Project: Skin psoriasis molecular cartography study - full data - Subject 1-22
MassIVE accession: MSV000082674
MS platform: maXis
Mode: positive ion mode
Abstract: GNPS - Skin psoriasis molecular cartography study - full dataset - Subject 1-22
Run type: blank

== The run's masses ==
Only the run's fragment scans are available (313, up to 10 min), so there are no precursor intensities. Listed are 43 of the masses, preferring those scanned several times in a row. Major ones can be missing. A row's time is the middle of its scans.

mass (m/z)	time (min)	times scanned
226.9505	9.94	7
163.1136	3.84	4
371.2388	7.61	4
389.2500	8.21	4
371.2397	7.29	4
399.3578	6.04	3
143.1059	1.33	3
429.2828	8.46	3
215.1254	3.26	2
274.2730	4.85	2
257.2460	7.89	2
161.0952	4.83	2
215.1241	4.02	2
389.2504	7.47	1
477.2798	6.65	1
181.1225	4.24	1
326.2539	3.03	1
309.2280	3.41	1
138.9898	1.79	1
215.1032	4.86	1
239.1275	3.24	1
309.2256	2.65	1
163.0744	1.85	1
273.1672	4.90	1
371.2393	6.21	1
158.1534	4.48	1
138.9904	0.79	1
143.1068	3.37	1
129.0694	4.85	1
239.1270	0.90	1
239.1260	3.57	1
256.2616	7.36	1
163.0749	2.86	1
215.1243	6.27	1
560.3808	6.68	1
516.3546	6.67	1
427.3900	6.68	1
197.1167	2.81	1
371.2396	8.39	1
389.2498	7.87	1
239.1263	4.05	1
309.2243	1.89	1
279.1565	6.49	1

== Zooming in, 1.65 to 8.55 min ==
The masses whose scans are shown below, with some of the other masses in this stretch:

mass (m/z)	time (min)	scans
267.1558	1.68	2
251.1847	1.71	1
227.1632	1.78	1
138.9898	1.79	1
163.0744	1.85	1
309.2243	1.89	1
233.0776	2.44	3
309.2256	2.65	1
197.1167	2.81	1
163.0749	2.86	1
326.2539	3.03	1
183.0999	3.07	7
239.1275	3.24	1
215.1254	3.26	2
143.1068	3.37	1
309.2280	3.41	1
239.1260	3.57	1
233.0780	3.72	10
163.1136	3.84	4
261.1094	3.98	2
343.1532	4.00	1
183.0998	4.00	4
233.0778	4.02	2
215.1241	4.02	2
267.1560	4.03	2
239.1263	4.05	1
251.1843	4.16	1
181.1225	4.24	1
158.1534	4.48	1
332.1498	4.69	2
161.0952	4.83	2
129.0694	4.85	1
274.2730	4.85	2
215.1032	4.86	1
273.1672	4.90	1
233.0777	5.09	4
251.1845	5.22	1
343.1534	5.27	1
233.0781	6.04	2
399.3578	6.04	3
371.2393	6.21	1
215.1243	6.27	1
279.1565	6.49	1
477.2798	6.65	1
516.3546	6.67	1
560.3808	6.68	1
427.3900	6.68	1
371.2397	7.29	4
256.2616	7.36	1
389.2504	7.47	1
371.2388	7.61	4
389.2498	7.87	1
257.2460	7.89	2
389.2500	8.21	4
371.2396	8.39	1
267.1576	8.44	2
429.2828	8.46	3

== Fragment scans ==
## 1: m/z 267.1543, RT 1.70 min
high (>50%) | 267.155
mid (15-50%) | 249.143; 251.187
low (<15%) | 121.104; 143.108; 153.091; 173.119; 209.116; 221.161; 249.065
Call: Precursor loses H2O to 249.143. No formula scored well. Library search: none.

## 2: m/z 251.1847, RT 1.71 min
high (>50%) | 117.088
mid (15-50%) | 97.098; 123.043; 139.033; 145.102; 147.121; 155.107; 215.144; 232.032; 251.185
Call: No formula scored well. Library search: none.

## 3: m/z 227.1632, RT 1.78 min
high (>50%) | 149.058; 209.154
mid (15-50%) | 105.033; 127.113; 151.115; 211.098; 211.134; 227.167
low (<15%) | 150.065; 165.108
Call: Tentative composition C13H23O3+. Much of the strong signal is not assigned to this ion.

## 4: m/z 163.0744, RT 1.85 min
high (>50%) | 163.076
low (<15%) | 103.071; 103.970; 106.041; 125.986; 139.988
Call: Tentative composition C10H11O2+. May be an in-source fragment.

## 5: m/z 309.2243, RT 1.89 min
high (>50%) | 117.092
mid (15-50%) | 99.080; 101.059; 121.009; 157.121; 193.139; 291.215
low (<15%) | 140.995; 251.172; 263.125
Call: Precursor loses H2O to 291.215. No formula scored well. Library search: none.

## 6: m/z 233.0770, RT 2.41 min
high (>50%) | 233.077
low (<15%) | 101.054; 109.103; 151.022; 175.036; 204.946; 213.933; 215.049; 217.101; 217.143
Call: Tentative composition C11H14NaO4+. Another ion of the same compound would help confirm this.

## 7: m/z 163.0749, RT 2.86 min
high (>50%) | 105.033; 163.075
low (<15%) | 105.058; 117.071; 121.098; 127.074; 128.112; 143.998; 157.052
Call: Ion C10H11O2+, likely [M+H]+ of C10H10O2; structure open.

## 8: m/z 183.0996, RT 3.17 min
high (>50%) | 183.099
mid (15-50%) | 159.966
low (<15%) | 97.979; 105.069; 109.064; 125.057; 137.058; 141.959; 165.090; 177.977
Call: Precursor loses H2O to 165.090, C2H6O to 137.058. Low-mass fragments fit 105.069 C8H9+. No formula scored well. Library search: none.

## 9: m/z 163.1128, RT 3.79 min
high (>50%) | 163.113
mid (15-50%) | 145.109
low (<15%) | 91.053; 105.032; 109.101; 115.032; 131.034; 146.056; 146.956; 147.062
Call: Tentative composition C11H15O+. May be an in-source fragment.

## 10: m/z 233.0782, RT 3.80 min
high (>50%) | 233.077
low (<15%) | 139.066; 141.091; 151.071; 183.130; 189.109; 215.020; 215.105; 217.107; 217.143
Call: Tentative composition C11H14NaO4+. Another ion of the same compound would help confirm this.

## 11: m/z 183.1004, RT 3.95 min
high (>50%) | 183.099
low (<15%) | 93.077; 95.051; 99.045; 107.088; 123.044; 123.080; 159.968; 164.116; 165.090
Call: Precursor loses H2O to 165.090, C2H4O2 to 123.080. No formula scored well. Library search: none.

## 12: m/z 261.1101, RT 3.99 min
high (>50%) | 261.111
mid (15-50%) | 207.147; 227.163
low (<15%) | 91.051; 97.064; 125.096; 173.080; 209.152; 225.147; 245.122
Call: Tentative composition C13H18NaO4+. A better scan would help confirm this.

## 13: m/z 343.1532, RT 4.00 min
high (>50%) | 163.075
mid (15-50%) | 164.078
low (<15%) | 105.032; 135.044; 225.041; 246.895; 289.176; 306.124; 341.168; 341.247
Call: Likely Di(propylene glycol) dibenzoate, CC(COCC(C)OC(=O)c1ccccc1)OC(=O)c1ccccc1 or a close isomer (C20H22O5, [M+H]+).
Candidates for C20H22O5 [M+H]+, with the chance of each:
  Di(propylene glycol) dibenzoate, CC(COCC(C)OC(=O)c1ccccc1)OC(=O)c1ccccc1, p=0.43
  2-(2-benzoyloxypropoxy)propyl benzoate, CC(COC(=O)c1ccccc1)OCC(C)OC(=O)c1ccccc1, p=0.03
  not listed, p=0.54
Fragment ions:
  135.044 = C8H7O2+
  163.075 = C10H11O2+

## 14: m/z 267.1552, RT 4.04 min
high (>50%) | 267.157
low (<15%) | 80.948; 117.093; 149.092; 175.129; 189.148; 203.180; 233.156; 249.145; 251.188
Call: Precursor loses H2O to 249.145. No formula scored well. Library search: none.

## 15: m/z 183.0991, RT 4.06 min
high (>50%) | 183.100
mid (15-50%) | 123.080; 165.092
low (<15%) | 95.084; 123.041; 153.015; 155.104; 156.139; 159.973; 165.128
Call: Precursor loses CO to 155.104. No formula scored well. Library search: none.

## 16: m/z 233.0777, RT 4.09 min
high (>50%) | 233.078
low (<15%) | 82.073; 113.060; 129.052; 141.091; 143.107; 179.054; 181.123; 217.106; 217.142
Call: Tentative composition C11H14NaO4+. Another ion of the same compound would help confirm this.

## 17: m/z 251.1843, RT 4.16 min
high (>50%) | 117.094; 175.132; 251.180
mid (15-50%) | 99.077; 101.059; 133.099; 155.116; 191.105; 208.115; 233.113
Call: Tentative composition C12H27O5+. May be an in-source fragment.

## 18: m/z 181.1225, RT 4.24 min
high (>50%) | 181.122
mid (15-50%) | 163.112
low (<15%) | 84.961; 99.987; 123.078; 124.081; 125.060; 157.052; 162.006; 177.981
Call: Ion C11H17O2+, likely [M+H]+ of C11H16O2; structure open.

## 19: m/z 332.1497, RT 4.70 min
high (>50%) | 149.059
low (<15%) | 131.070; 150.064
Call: Composition C18H22NO5+; not identified further. A better scan would help confirm this.
Fragment ions:
  149.059 = C9H9O2+

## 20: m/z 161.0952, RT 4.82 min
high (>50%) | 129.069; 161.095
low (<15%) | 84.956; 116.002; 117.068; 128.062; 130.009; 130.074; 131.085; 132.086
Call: Ion C11H13O+, likely [M+H]+ of C11H12O; structure open. A better scan would help confirm this.
Candidates for C11H12O [M+H]+, with the chance of each:
  (2-methyl-5-prop-1-ynylphenyl)methanol, CC#Cc1ccc(C)c(CO)c1, p=0.04
  1-methoxy-2,3-dihydronaphthalene, COC1=c2ccccc2=CCC1, p=0.03
  6-(methoxymethyl)-1H-indene, COCc1ccc2c(c1)CC=C2, p=0.03
  not listed, p=0.90
Fragment ions:
  129.069 = C10H9+
  131.085 = C10H11+
  161.095 = precursor

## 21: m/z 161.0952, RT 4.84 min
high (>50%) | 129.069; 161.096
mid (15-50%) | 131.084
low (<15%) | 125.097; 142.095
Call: Tentative composition C11H13O+. A better scan would help confirm this.
Candidates for C11H14O2 [M+H-H2O]+, with the chance of each:
  4-methoxy-1,2,3,4-tetrahydronaphthalen-1-ol, COC1CCC(O)c2ccccc21, p=0.08
  1-(methoxymethyl)-2,3-dihydroinden-1-ol, COCC1(O)CCc2ccccc21, p=0.05
  not listed, p=0.87
Fragment ions:
  129.069 = C10H9+
  161.096 = precursor

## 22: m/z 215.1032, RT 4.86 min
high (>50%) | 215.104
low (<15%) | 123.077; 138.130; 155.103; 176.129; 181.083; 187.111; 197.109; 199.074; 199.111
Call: Tentative composition C12H16NaO2+. A better scan would help confirm this.

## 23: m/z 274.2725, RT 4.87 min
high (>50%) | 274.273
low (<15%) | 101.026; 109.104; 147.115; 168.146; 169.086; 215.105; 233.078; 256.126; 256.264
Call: Tentative composition C16H36NO2+. A better scan would help confirm this.

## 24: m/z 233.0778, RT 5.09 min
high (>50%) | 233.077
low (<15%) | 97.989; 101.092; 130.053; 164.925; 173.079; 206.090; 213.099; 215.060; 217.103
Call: Tentative composition C11H14NaO4+. A better scan would help confirm this.

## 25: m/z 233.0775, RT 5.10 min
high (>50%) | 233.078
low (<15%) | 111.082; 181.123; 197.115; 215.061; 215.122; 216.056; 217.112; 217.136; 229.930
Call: Tentative composition C11H14NaO4+. A better scan would help confirm this.

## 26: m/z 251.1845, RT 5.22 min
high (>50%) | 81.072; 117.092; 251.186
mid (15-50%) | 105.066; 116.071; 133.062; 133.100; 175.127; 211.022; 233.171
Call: Low-mass fragments fit 117.092 C6H13O2+. No formula scored well. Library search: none.

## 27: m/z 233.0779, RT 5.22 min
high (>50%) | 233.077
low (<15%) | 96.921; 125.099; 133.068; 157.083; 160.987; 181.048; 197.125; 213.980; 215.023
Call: Tentative composition C11H14NaO4+. Another ion of the same compound would help confirm this.

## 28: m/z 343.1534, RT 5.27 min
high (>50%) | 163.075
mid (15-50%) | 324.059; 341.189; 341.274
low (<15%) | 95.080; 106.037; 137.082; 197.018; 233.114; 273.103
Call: Ion C20H23O5+, likely [M+H]+ of C20H22O5; structure open. Much of the strong signal is not assigned to this ion.

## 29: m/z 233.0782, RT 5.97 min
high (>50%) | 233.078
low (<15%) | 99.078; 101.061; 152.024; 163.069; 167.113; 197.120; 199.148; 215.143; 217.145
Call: Tentative composition C11H14NaO4+. A better scan would help confirm this.

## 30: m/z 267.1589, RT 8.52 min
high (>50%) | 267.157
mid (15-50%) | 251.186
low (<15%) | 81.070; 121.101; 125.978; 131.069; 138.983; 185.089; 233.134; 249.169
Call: Precursor loses C6H10O4 to 121.101. Low-mass fragments fit 121.101 C9H13+, 81.070 C6H9+. No formula scored well. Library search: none.

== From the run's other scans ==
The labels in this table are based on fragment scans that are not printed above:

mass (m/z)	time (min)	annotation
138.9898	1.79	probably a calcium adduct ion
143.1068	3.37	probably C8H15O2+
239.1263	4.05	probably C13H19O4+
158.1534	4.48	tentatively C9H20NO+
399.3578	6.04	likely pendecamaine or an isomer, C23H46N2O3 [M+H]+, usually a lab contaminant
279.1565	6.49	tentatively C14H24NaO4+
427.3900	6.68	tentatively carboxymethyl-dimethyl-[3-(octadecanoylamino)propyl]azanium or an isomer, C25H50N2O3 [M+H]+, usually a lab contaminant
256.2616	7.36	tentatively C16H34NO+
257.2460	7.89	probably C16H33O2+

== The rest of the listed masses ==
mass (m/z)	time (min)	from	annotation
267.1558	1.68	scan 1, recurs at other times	no label (perhaps background, or a peak's tail)
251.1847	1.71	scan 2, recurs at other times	no label (perhaps background, or a peak's tail)
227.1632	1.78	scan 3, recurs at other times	tentatively C13H23O3+ (the spectrum may be mixed) (perhaps background, or a peak's tail)
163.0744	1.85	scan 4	tentatively C10H11O2+
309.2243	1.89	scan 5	no label
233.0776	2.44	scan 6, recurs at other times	tentatively C11H14NaO4+ (perhaps background, or a peak's tail)
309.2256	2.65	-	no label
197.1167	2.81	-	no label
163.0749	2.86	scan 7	probably C10H10O2 [M+H]+
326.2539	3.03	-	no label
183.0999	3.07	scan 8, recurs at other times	no label (perhaps background, or a peak's tail)
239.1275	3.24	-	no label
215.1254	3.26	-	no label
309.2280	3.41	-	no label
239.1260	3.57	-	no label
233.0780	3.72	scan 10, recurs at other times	tentatively C11H14NaO4+ (perhaps background, or a peak's tail)
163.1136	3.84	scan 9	tentatively C11H15O+
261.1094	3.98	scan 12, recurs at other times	tentatively C13H18NaO4+ (perhaps background, or a peak's tail)
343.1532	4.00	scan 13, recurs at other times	likely Di(propylene glycol) dibenzoate or an isomer, C20H22O5 [M+H]+, usually a lab contaminant (perhaps background, or a peak's tail)
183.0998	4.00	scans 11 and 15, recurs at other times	no label (perhaps background, or a peak's tail)
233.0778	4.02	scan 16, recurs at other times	tentatively C11H14NaO4+ (perhaps background, or a peak's tail)
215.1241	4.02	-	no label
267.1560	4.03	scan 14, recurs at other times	no label (perhaps background, or a peak's tail)
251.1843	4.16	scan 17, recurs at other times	tentatively C12H27O5+ (perhaps background, or a peak's tail)
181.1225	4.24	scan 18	probably C11H16O2 [M+H]+
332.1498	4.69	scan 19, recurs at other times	probably C18H22NO5+ (perhaps background, or a peak's tail)
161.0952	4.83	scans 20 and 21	probably C11H12O [M+H]+
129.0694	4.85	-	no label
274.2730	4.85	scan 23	tentatively C16H36NO2+
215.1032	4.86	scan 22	tentatively C12H16NaO2+
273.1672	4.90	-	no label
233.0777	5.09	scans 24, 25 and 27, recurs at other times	tentatively C11H14NaO4+ (perhaps background, or a peak's tail)
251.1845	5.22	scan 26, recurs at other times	no label (perhaps background, or a peak's tail)
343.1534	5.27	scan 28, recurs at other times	probably C20H22O5 [M+H]+ (the spectrum may be mixed) (perhaps background, or a peak's tail)
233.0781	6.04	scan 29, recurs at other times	tentatively C11H14NaO4+ (perhaps background, or a peak's tail)
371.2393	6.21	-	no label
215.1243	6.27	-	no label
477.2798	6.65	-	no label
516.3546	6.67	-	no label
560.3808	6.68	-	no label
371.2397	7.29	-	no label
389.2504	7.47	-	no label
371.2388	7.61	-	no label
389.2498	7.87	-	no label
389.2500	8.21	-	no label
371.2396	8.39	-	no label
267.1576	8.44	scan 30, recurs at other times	no label (perhaps background, or a peak's tail)
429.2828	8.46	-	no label